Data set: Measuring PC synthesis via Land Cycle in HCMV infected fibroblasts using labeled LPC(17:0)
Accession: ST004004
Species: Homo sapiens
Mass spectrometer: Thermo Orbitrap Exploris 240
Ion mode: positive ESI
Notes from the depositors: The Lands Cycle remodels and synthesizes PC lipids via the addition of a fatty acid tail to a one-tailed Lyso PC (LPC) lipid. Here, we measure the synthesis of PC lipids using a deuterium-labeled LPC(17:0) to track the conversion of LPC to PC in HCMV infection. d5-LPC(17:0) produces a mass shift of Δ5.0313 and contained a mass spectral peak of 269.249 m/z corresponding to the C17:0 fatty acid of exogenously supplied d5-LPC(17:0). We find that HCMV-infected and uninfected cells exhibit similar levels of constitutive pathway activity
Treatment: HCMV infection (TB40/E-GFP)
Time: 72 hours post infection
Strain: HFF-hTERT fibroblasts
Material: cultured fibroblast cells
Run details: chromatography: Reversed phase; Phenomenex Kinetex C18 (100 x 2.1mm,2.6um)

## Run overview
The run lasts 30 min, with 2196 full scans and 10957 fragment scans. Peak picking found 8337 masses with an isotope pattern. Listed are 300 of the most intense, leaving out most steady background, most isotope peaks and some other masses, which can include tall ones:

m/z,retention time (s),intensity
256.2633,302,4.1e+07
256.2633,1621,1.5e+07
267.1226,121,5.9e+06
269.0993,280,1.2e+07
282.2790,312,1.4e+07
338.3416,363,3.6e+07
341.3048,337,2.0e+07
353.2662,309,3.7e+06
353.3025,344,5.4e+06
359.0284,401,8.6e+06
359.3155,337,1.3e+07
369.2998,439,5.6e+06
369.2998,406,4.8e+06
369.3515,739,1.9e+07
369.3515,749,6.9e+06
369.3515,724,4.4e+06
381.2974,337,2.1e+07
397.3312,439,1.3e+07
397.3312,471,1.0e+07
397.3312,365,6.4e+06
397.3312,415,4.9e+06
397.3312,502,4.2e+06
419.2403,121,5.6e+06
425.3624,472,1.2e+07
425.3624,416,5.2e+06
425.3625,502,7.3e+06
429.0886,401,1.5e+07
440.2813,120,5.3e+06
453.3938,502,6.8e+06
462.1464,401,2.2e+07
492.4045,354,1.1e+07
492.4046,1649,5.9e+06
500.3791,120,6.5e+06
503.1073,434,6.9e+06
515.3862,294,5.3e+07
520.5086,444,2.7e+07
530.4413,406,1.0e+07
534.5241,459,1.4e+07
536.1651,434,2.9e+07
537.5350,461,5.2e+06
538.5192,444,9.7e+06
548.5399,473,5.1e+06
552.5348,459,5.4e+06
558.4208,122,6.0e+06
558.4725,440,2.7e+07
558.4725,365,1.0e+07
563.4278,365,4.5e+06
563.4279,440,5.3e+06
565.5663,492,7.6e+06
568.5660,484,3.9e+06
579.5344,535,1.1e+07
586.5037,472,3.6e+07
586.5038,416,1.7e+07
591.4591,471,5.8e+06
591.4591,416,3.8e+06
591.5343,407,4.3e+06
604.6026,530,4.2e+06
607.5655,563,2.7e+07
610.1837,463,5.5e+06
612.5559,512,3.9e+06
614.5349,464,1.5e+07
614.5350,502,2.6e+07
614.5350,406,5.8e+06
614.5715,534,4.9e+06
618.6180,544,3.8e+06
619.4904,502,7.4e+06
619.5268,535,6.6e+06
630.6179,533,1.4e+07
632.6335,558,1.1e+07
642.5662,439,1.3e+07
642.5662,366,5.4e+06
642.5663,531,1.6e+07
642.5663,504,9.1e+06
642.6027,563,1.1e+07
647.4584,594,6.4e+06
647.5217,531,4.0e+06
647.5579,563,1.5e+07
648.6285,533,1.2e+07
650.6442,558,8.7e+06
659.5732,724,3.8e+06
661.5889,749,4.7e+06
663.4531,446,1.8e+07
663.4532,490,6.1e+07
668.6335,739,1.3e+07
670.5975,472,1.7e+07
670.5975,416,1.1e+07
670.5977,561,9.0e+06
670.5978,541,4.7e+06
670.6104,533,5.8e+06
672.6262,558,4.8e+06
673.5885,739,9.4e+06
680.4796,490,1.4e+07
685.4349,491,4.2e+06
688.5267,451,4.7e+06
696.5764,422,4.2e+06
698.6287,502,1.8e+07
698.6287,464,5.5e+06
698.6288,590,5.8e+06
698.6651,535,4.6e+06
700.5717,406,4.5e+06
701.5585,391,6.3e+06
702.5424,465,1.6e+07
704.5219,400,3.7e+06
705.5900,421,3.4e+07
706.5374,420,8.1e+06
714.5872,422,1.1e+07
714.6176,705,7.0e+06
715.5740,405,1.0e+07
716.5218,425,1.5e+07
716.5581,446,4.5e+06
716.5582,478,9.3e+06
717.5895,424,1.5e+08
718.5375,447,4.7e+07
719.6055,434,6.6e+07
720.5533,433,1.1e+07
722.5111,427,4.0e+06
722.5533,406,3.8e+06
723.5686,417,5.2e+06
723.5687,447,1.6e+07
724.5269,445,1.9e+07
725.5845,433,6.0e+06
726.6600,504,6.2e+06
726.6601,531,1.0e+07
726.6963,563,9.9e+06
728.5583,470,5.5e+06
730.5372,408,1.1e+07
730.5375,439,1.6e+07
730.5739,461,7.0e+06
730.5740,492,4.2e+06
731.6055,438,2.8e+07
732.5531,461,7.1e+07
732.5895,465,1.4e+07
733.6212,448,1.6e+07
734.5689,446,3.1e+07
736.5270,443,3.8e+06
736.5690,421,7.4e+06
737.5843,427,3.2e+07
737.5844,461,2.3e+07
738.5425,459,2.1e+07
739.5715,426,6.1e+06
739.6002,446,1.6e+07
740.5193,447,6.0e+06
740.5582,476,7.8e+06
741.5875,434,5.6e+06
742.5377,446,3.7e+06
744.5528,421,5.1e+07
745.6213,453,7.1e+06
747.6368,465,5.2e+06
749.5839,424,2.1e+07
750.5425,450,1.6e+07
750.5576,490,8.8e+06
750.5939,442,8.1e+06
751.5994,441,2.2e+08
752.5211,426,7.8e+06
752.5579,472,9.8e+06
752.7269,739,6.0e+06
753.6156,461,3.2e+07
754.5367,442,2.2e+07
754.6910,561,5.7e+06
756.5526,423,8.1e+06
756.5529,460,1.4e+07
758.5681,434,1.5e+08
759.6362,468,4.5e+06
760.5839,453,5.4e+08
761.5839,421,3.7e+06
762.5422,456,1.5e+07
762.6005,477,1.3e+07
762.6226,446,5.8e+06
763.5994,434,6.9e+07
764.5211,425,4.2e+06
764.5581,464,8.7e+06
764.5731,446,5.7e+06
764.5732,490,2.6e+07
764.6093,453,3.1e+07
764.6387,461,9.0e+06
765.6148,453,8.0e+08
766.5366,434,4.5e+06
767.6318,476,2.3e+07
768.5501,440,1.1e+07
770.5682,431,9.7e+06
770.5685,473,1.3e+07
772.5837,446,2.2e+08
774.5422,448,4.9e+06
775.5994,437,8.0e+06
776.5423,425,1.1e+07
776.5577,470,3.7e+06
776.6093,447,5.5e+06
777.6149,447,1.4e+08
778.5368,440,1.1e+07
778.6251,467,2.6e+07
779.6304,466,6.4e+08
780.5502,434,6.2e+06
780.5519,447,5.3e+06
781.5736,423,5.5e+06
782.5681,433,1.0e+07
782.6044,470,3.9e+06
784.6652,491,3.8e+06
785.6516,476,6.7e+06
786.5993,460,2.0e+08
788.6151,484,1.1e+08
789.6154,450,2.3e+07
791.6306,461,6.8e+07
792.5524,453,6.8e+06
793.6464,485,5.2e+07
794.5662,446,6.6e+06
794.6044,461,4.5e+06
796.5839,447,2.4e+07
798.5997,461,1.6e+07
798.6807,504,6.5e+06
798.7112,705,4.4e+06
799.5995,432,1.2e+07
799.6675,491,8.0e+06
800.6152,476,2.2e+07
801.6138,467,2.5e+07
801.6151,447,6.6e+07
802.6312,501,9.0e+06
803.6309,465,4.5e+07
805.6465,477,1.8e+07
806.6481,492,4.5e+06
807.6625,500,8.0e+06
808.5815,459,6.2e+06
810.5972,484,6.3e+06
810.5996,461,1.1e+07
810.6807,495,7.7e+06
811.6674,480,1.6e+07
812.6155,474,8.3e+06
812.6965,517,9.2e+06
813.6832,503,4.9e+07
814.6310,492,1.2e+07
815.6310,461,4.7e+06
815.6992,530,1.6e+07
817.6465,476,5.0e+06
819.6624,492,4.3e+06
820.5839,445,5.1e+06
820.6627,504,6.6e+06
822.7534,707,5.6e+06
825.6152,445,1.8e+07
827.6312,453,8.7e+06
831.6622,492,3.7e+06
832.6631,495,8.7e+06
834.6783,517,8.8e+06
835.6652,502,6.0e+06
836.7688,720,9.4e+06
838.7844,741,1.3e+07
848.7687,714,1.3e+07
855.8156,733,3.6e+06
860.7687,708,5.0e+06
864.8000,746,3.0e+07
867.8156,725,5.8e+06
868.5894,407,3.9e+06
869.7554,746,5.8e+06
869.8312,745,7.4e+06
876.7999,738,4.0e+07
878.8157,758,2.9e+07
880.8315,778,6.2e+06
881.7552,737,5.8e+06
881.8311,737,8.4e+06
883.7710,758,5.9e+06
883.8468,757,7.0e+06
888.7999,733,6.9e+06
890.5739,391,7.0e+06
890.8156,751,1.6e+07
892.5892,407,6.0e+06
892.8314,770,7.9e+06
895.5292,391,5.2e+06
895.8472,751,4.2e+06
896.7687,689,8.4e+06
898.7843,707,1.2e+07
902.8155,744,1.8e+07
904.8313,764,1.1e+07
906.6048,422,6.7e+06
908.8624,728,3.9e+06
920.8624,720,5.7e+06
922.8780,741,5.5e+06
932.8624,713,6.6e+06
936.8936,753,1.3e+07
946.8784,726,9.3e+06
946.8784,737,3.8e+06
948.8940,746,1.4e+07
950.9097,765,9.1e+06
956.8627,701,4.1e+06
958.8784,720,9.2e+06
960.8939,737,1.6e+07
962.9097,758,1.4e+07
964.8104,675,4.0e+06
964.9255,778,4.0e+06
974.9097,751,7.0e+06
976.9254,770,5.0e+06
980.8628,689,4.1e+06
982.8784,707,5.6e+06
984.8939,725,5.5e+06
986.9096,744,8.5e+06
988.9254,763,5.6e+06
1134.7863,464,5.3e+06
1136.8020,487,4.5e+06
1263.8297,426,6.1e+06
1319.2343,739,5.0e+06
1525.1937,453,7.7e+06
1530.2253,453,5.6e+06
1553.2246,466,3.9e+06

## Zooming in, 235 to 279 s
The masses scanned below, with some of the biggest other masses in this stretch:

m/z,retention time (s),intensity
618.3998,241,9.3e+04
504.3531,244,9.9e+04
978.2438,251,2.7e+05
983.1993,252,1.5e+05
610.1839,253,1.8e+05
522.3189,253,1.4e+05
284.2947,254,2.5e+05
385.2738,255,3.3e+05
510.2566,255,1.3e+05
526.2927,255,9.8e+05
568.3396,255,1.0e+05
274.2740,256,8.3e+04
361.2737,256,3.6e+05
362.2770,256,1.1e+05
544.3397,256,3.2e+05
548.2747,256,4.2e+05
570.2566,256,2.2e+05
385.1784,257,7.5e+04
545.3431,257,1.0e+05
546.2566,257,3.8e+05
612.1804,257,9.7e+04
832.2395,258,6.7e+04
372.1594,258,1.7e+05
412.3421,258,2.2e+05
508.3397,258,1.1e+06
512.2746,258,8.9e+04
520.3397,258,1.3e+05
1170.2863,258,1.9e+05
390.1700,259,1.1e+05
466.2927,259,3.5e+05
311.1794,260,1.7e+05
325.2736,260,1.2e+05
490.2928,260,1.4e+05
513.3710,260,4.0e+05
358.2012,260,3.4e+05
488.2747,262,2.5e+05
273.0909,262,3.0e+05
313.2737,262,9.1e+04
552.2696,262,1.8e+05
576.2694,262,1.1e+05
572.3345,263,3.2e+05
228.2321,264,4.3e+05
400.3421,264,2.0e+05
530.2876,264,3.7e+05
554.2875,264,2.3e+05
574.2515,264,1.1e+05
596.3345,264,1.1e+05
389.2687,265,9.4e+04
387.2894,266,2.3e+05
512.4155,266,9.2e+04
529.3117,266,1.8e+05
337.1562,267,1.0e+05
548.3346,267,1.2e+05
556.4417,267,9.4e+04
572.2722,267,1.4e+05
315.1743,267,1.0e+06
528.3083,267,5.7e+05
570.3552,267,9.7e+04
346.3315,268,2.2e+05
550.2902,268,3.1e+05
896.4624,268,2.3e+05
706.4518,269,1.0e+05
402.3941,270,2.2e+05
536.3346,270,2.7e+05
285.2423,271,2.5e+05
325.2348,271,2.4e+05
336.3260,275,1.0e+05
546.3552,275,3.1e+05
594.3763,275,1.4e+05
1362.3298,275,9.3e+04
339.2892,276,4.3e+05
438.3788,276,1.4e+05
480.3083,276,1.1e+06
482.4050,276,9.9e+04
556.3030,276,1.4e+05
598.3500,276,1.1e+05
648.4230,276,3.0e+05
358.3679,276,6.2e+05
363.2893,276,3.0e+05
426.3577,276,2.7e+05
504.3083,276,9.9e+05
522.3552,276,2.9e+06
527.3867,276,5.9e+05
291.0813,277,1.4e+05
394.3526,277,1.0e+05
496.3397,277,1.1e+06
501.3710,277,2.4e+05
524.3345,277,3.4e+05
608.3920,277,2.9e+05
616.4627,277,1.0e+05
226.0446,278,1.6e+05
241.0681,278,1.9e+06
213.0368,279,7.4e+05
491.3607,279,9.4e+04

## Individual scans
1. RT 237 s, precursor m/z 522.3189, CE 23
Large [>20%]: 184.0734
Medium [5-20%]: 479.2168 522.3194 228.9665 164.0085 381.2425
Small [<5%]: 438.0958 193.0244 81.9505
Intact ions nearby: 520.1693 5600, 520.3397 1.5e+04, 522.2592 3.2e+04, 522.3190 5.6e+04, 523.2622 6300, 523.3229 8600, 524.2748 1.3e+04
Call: Tentative composition C25H49NO8P+. Likely class: Glycerophospholipids. This scan alone may not settle the call.
Peak formulas, by exact mass:
- 184.0734 C5H15NO4P+
- 522.3194 precursor

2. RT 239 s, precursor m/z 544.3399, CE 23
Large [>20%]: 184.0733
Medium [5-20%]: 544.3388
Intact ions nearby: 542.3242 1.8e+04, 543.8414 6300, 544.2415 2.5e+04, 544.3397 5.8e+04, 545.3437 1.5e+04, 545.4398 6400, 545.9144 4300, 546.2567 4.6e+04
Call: C28H51NO7P+; most likely C28H50NO7P as [M+H]+. No structure assigned.
Peak formulas, by exact mass:
- 184.0733 C5H15NO4P+
- 544.3388 precursor

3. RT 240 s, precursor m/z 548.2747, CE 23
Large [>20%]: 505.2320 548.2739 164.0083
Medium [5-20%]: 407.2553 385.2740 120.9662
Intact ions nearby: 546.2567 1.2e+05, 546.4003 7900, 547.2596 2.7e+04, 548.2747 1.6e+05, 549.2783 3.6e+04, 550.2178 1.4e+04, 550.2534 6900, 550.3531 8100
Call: A weak lead: LPE 22:6, C27H44NO7P, [M+Na]+.
Peak formulas, by exact mass:
- 164.0083 C2H8NNaO4P+
- 385.2740 C25H37O3+ (C2H7NNaO4P lost)
- 407.2553 C25H36NaO3+ (C2H8NO4P lost)
- 505.2320 C25H39NaO7P+ (C2H5N lost)
- 548.2739 precursor

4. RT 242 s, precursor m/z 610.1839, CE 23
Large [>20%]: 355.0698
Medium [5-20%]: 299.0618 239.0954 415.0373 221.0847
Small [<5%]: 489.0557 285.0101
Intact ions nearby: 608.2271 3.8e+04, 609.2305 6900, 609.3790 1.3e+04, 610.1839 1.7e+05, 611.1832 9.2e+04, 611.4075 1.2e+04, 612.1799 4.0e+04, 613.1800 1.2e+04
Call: Likely siloxane background ion.

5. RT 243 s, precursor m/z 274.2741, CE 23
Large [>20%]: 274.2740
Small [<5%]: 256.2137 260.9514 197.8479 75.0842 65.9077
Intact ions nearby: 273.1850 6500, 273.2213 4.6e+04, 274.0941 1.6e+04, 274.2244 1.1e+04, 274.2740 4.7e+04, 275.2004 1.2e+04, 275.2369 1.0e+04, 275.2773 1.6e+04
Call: Tentative composition C16H36NO2+. This scan alone may not settle the call.

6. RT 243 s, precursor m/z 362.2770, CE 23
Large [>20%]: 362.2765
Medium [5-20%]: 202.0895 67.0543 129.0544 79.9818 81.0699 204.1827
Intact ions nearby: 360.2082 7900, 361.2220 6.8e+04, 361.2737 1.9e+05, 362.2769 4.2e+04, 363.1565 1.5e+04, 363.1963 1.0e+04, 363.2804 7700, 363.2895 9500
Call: Ion formula C23H37O3+; adduct and structure open. The selected precursor is its M+1 isotope peak.

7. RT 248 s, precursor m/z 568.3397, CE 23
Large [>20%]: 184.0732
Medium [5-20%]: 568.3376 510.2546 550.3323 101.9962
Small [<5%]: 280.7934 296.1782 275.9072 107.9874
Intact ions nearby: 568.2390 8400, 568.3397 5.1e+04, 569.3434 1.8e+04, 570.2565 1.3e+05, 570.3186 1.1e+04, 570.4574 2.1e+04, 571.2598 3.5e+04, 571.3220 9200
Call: A weak lead: LPC 22:6, C30H50NO7P, [M+H]+.
Peak formulas, by exact mass:
- 184.0732 C5H15NO4P+
- 568.3376 precursor

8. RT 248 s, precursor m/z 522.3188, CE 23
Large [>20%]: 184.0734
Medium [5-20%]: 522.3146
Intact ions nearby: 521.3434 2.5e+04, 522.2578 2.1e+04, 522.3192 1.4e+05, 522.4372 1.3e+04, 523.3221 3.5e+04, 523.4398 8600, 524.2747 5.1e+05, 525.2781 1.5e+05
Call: Tentative composition C25H49NO8P+. Likely class: Glycerophospholipids.
Peak formulas, by exact mass:
- 184.0734 C5H15NO4P+
- 522.3146 precursor

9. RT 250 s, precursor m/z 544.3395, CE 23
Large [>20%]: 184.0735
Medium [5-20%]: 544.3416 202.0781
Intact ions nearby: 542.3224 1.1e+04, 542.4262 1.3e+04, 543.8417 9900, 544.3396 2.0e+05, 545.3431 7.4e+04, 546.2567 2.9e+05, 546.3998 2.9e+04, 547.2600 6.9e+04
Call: Ion formula C28H51NO7P+; adduct and structure open. Likely class: Glycerophospholipids.
Peak formulas, by exact mass:
- 184.0735 C5H15NO4P+
- 544.3416 precursor

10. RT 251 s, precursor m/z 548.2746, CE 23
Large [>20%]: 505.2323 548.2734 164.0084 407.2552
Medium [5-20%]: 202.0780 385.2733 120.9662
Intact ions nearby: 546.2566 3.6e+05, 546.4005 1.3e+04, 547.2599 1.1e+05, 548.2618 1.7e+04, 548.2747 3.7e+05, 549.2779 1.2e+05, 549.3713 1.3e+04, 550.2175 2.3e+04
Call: A weak lead: LPE 22:6, C27H44NO7P, [M+Na]+.
Peak formulas, by exact mass:
- 164.0084 C2H8NNaO4P+
- 385.2733 C25H37O3+ (C2H7NNaO4P lost)
- 407.2552 C25H36NaO3+ (C2H8NO4P lost)
- 505.2323 C25H39NaO7P+ (C2H5N lost)
- 548.2734 precursor

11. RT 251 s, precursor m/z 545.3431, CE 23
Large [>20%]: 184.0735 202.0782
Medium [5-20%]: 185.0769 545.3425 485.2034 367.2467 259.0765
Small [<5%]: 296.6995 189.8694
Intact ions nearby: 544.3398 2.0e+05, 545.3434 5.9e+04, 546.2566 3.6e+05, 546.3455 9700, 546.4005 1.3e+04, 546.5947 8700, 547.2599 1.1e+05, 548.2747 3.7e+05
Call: A weak lead: LPC 20:4, C28H50NO7P, [M+H]+. The selected precursor is its M+1 isotope peak.

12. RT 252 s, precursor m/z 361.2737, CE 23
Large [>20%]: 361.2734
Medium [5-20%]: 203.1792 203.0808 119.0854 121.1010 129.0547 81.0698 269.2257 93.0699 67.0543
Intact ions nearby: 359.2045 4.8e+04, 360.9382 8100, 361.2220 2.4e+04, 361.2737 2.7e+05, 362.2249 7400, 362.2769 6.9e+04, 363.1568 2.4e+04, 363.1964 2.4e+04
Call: Ion formula C23H37O3+; adduct and structure open.
Peak formulas, by exact mass:
- 67.0543 C5H7+
- 81.0698 C6H9+
- 93.0699 C7H9+
- 119.0854 C9H11+
- 121.1010 C9H13+
- 129.0547 C6H9O3+
- 203.1792 C15H23+ (C8H14O3 lost)
- 269.2257 C20H29+ (C3H8O3 lost)
- 361.2734 precursor

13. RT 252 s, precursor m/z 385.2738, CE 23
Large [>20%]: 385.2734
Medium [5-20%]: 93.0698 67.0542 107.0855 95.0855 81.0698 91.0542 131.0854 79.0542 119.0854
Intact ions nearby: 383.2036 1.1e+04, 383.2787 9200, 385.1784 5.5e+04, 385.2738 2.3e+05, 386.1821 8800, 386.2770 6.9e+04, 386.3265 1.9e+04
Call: Ion formula C25H37O3+; adduct and structure open.
Peak formulas, by exact mass:
- 67.0542 C5H7+
- 79.0542 C6H7+
- 81.0698 C6H9+
- 91.0542 C7H7+
- 93.0698 C7H9+
- 95.0855 C7H11+
- 107.0855 C8H11+
- 119.0854 C9H11+
- 131.0854 C10H11+
- 385.2734 precursor

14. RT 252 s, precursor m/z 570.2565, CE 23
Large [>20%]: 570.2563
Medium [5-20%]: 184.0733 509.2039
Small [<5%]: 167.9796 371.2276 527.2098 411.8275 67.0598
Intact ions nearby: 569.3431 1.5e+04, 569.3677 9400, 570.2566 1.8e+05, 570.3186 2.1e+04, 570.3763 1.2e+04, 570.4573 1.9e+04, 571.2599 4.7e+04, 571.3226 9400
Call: Elutes with scan 3, and the two masses fit one molecule, C27H44NO7P, as [M+Na]+ there and [M+2Na-H]+ here. From this scan alone: Tentative formulas, best first: C22H47NNaO10P2+ 0.56. The first would be C22H47NO10P2 as [M+Na]+.

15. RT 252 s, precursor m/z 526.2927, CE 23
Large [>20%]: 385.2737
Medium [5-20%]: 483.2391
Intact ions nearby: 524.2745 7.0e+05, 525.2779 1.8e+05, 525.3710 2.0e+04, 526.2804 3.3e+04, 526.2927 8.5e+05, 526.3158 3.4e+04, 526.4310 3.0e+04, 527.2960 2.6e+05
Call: This mass peaks at the same time as that of scan 3, and the two masses fit one molecule, C27H44NO7P, as [M+Na]+ there and [M+H]+ here. Fragments are those of a lysophosphatidylethanolamine. Mass fits LPE 22:6, C27H44NO7P, as [M+H]+.
Peak formulas, by exact mass:
- 385.2737 C25H37O3+ (C2H8NO4P lost)

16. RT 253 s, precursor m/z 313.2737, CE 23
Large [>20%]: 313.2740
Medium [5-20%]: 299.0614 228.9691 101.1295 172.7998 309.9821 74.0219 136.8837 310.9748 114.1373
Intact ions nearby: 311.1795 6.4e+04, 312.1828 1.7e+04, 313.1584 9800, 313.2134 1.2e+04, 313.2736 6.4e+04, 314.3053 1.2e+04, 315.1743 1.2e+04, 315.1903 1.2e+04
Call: Tentative composition C19H37O3+. This scan alone may not settle the call.

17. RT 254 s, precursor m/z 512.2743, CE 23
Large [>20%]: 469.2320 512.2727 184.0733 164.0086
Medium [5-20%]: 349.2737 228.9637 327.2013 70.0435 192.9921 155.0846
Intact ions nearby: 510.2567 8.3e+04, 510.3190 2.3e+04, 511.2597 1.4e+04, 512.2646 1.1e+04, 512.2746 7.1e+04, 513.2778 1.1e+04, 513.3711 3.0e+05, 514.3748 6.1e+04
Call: C24H44NNaO7P+; most likely C24H44NO7P as [M+Na]+. No structure assigned. Likely class: Glycerophospholipids.
Peak formulas, by exact mass:
- 155.0846 C12H11+
- 164.0086 C2H8NNaO4P+
- 349.2737 C22H37O3+ (C2H7NNaO4P lost)
- 469.2320 C22H39NaO7P+ (C2H5N lost)
- 512.2727 precursor

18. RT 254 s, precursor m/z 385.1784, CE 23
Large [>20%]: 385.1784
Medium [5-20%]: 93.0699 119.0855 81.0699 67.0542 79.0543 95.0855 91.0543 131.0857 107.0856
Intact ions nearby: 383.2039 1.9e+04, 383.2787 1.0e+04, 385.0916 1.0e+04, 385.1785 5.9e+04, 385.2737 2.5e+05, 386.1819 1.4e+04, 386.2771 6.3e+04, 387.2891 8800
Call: Tentative composition C21H30KO4+. The spectrum may be mixed.
Peak formulas, by exact mass:
- 67.0542 C5H7+
- 79.0543 C6H7+
- 81.0699 C6H9+
- 91.0543 C7H7+
- 93.0699 C7H9+
- 95.0855 C7H11+
- 107.0856 C8H11+
- 119.0855 C9H11+
- 131.0857 C10H11+
- 385.1784 precursor

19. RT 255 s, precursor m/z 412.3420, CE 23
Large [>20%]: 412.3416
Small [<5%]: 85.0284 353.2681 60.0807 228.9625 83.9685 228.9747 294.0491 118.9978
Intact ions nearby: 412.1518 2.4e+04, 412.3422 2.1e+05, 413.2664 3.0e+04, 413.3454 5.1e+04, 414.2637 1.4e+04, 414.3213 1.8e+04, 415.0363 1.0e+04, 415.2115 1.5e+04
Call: Fragments are those of a acylcarnitine. Mass fits CAR 17:1, C24H45NO4, as [M+H]+.
Peak formulas, by exact mass:
- 60.0807 C3H10N+
- 85.0284 C4H5O2+
- 353.2681 C21H37O4+ (C3H9N lost)
- 412.3416 precursor

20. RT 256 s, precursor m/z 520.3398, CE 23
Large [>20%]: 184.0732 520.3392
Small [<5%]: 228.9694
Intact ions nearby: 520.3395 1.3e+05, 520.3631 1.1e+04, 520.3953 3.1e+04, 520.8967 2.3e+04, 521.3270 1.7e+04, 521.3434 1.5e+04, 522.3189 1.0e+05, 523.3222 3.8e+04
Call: Probably LPC 18:2, C26H50NO7P, as [M+H]+.
Peak formulas, by exact mass:
- 184.0732 C5H15NO4P+
- 520.3392 precursor

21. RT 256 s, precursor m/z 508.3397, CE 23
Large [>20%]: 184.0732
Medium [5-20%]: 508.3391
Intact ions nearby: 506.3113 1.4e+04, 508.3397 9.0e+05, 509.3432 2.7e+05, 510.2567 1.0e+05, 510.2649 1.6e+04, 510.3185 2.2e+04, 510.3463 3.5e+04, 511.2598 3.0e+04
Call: Probably LPC 17:1, C25H50NO7P, as [M+H]+.
Peak formulas, by exact mass:
- 184.0732 C5H15NO4P+
- 508.3391 precursor

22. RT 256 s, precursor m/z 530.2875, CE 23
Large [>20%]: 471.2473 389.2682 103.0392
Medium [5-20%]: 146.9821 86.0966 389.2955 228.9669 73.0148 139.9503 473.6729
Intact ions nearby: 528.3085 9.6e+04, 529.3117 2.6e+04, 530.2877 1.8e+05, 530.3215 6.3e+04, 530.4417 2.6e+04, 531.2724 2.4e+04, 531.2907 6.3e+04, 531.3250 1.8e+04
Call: Tentative composition C26H45NO8P+.

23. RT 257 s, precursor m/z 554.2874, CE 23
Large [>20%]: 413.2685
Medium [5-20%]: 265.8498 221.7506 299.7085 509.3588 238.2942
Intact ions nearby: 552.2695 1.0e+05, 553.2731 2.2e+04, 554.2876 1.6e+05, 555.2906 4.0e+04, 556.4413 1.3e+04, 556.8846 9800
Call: Neutral losses: C2H8NO4P to 413.2685. Tentative formulas, best first: C28H45NO8P+ 0.34.

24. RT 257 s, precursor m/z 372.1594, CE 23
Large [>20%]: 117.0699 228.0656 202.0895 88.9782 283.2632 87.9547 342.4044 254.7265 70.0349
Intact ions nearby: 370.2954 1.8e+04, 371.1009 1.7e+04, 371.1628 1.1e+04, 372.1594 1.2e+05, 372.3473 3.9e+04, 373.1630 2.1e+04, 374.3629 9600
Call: Tentative composition C24H22NO3+. This scan alone may not settle the call.

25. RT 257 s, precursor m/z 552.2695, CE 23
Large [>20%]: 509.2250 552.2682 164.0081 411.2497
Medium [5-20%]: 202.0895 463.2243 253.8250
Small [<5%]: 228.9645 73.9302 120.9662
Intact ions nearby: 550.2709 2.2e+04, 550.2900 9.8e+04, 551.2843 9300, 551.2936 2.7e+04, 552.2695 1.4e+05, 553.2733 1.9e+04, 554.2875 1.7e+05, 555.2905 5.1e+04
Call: Elutes with scan 22, and together they fit one molecule, C26H44NO8P, as [M+H]+ there and [M+Na]+ here. The ion is then C26H44NNaO8P+.

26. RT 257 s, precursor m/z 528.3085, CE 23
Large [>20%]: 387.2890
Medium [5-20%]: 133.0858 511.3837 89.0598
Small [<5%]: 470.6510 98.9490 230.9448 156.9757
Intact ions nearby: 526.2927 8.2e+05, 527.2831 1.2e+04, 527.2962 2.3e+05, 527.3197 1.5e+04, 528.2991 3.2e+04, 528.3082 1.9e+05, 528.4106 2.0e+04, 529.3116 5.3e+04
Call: Level 3: LPE 22:5 | C27H46NO7P | [M+H]+.
Peak formulas, by exact mass:
- 387.2890 C25H39O3+ (C2H8NO4P lost)

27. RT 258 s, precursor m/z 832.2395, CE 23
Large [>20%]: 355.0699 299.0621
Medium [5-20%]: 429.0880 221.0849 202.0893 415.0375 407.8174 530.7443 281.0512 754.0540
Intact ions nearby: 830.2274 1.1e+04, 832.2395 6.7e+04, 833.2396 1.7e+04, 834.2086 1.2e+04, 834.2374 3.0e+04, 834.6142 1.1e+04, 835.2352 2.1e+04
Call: Likely siloxane background ion.

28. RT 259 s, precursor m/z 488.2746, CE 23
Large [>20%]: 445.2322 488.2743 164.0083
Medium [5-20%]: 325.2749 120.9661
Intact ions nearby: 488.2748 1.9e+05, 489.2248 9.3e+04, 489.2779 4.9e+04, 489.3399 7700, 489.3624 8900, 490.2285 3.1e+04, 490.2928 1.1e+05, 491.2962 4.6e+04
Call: C22H44NNaO7P+; most likely C22H44NO7P as [M+Na]+. No structure assigned. Likely class: Glycerophospholipids.
Peak formulas, by exact mass:
- 164.0083 C2H8NNaO4P+
- 445.2322 C20H39NaO7P+ (C2H5N lost)
- 488.2743 precursor

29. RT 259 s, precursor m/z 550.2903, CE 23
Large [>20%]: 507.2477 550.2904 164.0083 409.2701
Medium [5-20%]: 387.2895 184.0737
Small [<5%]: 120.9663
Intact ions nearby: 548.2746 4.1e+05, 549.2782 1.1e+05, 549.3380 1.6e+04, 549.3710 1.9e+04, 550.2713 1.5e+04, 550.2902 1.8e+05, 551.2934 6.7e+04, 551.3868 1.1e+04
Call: Elutes with scan 26, and together they fit one molecule, C27H46NO7P, as [M+H]+ there and [M+Na]+ here. So this ion is probably C27H46NNaO7P+.
Peak formulas, by exact mass:
- 164.0083 C2H8NNaO4P+
- 387.2895 C25H39O3+ (C2H7NNaO4P lost)
- 409.2701 C25H38NaO3+ (C2H8NO4P lost)
- 507.2477 C25H41NaO7P+ (C2H5N lost)
- 550.2904 precursor

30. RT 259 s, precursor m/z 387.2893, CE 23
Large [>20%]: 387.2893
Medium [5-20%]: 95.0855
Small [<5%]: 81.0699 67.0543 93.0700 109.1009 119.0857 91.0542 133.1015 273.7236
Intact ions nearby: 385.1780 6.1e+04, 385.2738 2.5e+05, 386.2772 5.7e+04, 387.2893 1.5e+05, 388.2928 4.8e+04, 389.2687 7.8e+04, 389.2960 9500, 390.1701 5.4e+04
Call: Appears at about the same time as scan 26, which has this ion among its fragments, so it may be a piece broken off in the ion source. Without that clue: Ion formula C25H39O3+; adduct and structure open.
Peak formulas, by exact mass:
- 67.0543 C5H7+
- 81.0699 C6H9+
- 91.0542 C7H7+
- 93.0700 C7H9+
- 95.0855 C7H11+
- 109.1009 C8H13+
- 119.0857 C9H11+
- 133.1015 C10H13+
- 387.2893 precursor

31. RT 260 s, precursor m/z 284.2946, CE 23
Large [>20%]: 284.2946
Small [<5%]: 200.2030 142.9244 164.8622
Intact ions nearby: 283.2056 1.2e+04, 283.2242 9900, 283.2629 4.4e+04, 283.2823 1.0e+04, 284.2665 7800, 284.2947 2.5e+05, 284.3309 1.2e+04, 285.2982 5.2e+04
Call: Tentative composition C18H38NO+. May be an in-source fragment.

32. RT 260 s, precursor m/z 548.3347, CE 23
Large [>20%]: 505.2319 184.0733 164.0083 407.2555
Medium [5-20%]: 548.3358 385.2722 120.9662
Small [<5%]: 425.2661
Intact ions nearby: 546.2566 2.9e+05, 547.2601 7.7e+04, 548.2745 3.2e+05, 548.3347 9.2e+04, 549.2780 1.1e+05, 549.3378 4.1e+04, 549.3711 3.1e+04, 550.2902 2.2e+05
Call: Tentative composition C27H51NO8P+. This scan alone may not settle the call. The spectrum may be mixed.

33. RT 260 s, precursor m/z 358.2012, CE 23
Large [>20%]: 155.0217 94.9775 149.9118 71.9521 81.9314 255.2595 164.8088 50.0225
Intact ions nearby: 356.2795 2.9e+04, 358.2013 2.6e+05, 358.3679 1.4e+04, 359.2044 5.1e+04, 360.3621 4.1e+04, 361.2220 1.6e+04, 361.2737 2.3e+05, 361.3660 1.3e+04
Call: Tentative composition C21H28NO4+. This scan alone may not settle the call.

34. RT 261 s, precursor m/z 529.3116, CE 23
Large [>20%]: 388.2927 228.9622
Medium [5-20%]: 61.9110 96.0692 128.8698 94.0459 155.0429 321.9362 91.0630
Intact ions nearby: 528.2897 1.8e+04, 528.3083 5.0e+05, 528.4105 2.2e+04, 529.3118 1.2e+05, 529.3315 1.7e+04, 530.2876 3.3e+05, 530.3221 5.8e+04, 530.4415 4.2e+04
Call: Tentative composition C27H47NO7P+. The selected precursor is its M+1 isotope peak.

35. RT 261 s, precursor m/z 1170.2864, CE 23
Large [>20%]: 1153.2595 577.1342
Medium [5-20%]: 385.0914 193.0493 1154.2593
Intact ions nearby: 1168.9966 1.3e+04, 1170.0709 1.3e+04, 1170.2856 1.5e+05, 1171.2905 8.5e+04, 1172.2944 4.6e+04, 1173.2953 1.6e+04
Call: [M+NH4]+ of C60H48O24; best candidate, uncertain: O=C1OCCOC(=O)c2ccc(cc2)C(=O)OCCOC(=O)c2ccc(cc2)C(=O)OCCOC(=O)c2ccc(cc2)C(=O)OCCOC(=O)c2ccc(cc2)C(=O)OCCOC(=O)c2ccc(cc2)C(=O)OCCOC(=O)c2ccc1cc2.
Possible structures for C60H48O24 [M+NH4]+ (probability):
- O=C1OCCOC(=O)c2ccc(cc2)C(=O)OCCOC(=O)c2ccc(cc2)C(=O)OCCOC(=O)c2ccc(cc2)C(=O)OCCOC(=O)c2ccc(cc2)C(=O)OCCOC(=O)c2ccc(cc2)C(=O)OCCOC(=O)c2ccc1cc2 (0.67)
- none of these (0.33)
Peak formulas, by exact mass:
- 193.0493 C10H9O4+
- 385.0914 C20H17O8+
- 1153.2595 C60H49O24+ (NH3 lost)
- 1154.2593 C59H48NO24+ (CH4 lost)

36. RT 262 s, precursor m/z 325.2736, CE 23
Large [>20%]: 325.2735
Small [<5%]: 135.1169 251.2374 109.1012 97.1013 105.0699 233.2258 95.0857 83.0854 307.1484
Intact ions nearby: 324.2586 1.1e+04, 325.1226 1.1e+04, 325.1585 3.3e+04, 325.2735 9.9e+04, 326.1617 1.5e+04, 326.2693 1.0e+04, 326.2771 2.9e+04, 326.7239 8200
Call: Elutes with scan 28, which has this ion among its fragments, so it may be a piece formed before the scan. Without that clue: Tentative composition C20H37O3+. May be an in-source fragment.
Peak formulas, by exact mass:
- 83.0854 C6H11+
- 95.0857 C7H11+
- 97.1013 C7H13+
- 105.0699 C8H9+
- 109.1012 C8H13+
- 135.1169 C10H15+ (C10H22O3 lost)
- 233.2258 C17H29+ (C3H8O3 lost)
- 251.2374 C17H31O+ (C3H6O2 lost)
- 325.2735 precursor

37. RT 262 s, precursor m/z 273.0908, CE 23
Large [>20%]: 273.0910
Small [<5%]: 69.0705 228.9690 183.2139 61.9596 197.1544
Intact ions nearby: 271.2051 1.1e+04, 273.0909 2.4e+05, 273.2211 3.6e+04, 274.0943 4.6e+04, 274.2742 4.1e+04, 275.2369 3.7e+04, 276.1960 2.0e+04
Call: Tentative composition C19H13O2+. This scan alone may not settle the call.

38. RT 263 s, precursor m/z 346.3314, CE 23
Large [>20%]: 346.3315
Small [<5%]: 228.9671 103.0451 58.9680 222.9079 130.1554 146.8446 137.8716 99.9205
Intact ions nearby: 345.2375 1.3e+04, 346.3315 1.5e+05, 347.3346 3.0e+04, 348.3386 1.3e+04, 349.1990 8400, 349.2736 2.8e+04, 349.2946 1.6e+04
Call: Ion formula C20H44NO3+; adduct and structure open. This scan alone may not settle the call.

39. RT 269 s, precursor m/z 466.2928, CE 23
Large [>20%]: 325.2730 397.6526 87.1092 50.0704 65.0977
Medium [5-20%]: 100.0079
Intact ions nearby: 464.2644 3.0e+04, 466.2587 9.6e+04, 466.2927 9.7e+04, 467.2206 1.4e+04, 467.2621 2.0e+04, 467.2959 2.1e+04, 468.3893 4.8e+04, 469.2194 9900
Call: Comes out with scan 28, and together they fit one molecule, C22H44NO7P, as [M+Na]+ there and [M+H]+ here. Lipid: LPE 17:1 (C22H44NO7P, [M+H]+). The chain is known only by its carbons and double bonds.
Peak formulas, by exact mass:
- 325.2730 C20H37O3+ (C2H8NO4P lost)

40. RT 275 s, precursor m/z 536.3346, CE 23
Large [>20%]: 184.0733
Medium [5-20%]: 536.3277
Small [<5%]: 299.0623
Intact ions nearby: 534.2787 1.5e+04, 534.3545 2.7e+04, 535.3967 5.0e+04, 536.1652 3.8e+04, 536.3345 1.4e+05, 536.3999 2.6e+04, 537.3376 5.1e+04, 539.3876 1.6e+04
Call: Probably PC 18:1, C26H50NO8P, as [M+H]+.
Peak formulas, by exact mass:
- 184.0733 C5H15NO4P+

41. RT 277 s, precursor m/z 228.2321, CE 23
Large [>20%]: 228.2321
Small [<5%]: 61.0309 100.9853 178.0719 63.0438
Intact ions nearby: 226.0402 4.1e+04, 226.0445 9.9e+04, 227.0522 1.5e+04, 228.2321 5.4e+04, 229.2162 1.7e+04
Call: Tentative composition C14H30NO+. This scan alone may not settle the call.

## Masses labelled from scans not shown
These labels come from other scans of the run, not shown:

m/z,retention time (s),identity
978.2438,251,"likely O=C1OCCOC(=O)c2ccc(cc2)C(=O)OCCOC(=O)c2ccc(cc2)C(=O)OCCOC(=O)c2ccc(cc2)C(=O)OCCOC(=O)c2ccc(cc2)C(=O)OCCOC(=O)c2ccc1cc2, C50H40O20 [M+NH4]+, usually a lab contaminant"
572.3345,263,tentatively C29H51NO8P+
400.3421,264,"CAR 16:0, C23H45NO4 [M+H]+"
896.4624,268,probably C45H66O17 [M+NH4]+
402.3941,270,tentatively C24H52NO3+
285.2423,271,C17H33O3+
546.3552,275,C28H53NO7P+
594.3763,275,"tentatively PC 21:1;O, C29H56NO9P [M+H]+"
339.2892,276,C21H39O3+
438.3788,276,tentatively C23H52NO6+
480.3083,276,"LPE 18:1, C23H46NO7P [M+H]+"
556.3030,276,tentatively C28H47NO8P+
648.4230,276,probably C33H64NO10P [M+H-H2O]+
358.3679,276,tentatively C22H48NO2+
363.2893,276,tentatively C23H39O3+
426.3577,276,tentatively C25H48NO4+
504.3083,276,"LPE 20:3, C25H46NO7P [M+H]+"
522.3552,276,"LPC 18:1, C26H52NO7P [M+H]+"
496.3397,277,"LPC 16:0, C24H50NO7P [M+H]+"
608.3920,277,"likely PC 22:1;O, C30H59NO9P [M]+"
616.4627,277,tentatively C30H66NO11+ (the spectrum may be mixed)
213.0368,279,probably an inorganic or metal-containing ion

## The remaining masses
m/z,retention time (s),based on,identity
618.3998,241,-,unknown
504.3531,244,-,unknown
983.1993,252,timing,"probably [M+Na]+ of the molecule that gives 978.2438 (C50H40O20), usually a lab contaminant"
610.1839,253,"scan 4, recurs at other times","probably a siloxane background ion (perhaps background, or a peak's tail)"
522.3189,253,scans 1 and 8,tentatively C25H49NO8P+
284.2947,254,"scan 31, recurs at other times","tentatively C18H38NO+ (perhaps background, or a peak's tail)"
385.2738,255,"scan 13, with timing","C25H37O3+, probably an in-source fragment of the molecule that gives 526.2927 (LPE 22:6)"
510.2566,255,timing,probably [M+2Na-H]+ of the molecule that gives 466.2927 (LPE 17:1)
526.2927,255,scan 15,"LPE 22:6, C27H44NO7P [M+H]+"
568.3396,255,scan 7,"tentatively LPC 22:6, C30H50NO7P [M+H]+"
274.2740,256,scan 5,tentatively C16H36NO2+
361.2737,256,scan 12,C23H37O3+
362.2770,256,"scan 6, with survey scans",probably an isotope peak of 361.2737
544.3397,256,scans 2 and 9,probably C28H50NO7P [M+H]+
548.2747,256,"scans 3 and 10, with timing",probably [M+Na]+ of the molecule that gives 526.2927 (LPE 22:6)
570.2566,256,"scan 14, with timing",probably [M+2Na-H]+ of the molecule that gives 526.2927 (LPE 22:6)
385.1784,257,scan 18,tentatively C21H30KO4+ (the spectrum may be mixed)
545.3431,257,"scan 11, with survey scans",probably an isotope peak of 544.3397
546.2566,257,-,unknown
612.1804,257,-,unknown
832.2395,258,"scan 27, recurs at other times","probably a siloxane background ion (perhaps background, or a peak's tail)"
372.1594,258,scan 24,tentatively C24H22NO3+
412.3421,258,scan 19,"CAR 17:1, C24H45NO4 [M+H]+"
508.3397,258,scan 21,"likely LPC 17:1, C25H50NO7P [M+H]+, often an added standard"
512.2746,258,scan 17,probably C24H44NO7P [M+Na]+
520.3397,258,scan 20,"likely LPC 18:2, C26H50NO7P [M+H]+"
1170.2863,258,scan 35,"tentatively O=C1OCCOC(=O)c2ccc(cc2)C(=O)OCCOC(=O)c2ccc(cc2)C(=O)OCCOC(=O)c2ccc(cc2)C(=O)OCCOC(=O)c2ccc(cc2)C(=O)OCCOC(=O)c2ccc(cc2)C(=O)OCCOC(=O)c2ccc1cc2, C60H48O24 [M+NH4]+"
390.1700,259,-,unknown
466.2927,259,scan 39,"LPE 17:1, C22H44NO7P [M+H]+"
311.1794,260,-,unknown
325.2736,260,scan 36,tentatively C20H37O3+
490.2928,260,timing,probably [M+H]+ of the molecule that gives 512.2746 (C24H44NO7P)
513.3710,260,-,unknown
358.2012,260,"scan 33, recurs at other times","tentatively C21H28NO4+ (perhaps background, or a peak's tail)"
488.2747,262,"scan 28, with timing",probably [M+Na]+ of the molecule that gives 466.2927 (LPE 17:1)
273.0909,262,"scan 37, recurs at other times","tentatively C19H13O2+ (perhaps background, or a peak's tail)"
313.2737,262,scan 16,tentatively C19H37O3+
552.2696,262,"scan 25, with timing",probably [M+Na]+ of the molecule that gives 530.2876 (tentatively C26H44NO8P)
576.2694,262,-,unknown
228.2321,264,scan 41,tentatively C14H30NO+
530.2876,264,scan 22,"tentatively C26H45NO8P+, which with 552.2696 and 574.2515 fits [M+H]+ of C26H44NO8P"
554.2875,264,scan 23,unknown
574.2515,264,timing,probably [M+2Na-H]+ of the molecule that gives 530.2876 (tentatively C26H44NO8P)
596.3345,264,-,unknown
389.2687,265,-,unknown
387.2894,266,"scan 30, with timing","C25H39O3+, probably an in-source fragment of the molecule that gives 528.3083 (LPE 22:5)"
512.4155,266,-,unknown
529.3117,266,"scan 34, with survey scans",probably an isotope peak of 528.3083
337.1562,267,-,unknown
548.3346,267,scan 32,tentatively C27H51NO8P+ (the spectrum may be mixed)
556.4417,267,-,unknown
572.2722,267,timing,probably [M+2Na-H]+ of the molecule that gives 528.3083 (LPE 22:5)
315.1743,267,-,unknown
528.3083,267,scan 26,"LPE 22:5, C27H46NO7P [M+H]+"
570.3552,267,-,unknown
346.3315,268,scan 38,probably C20H44NO3+
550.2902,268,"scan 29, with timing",probably [M+Na]+ of the molecule that gives 528.3083 (LPE 22:5)
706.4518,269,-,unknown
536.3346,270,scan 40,"likely PC 18:1, C26H50NO8P [M+H]+"
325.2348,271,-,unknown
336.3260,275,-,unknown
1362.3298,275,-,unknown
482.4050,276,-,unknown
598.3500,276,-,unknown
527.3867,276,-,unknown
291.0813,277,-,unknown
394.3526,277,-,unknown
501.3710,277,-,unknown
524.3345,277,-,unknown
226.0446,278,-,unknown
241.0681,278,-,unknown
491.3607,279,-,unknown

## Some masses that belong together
- At 251 s, 2 masses probably come from one molecule, likely O=C1OCCOC(=O)c2ccc(cc2)C(=O)OCCOC(=O)c2ccc(cc2)C(=O)OCCOC(=O)c2ccc(cc2)C(=O)OCCOC(=O)c2ccc(cc2)C(=O)OCCOC(=O)c2ccc1cc2 (C50H40O20), usually a lab contaminant: 978.2438 [M+NH4]+ and 983.1993 [M+Na]+.
- At 255 s, 4 masses probably come from one molecule, LPE 22:6 (C27H44NO7P): 526.2927 [M+H]+, 548.2747 [M+Na]+, 570.2566 [M+2Na-H]+ and 385.2738 fragment.
- At 258 s, 2 masses probably come from one molecule, C24H44NO7P: 512.2746 [M+Na]+ and 490.2928 [M+H]+.
- At 259 s, 3 masses probably come from one molecule, LPE 17:1 (C22H44NO7P): 466.2927 [M+H]+, 488.2747 [M+Na]+ and 510.2566 [M+2Na-H]+.
- At 264 s, 3 masses probably come from one molecule, C26H44NO8P: 530.2876 [M+H]+, 552.2696 [M+Na]+ and 574.2515 [M+2Na-H]+.
- At 267 s, 4 masses probably come from one molecule, LPE 22:5 (C27H46NO7P): 528.3083 [M+H]+, 550.2902 [M+Na]+, 572.2722 [M+2Na-H]+ and 387.2894 fragment.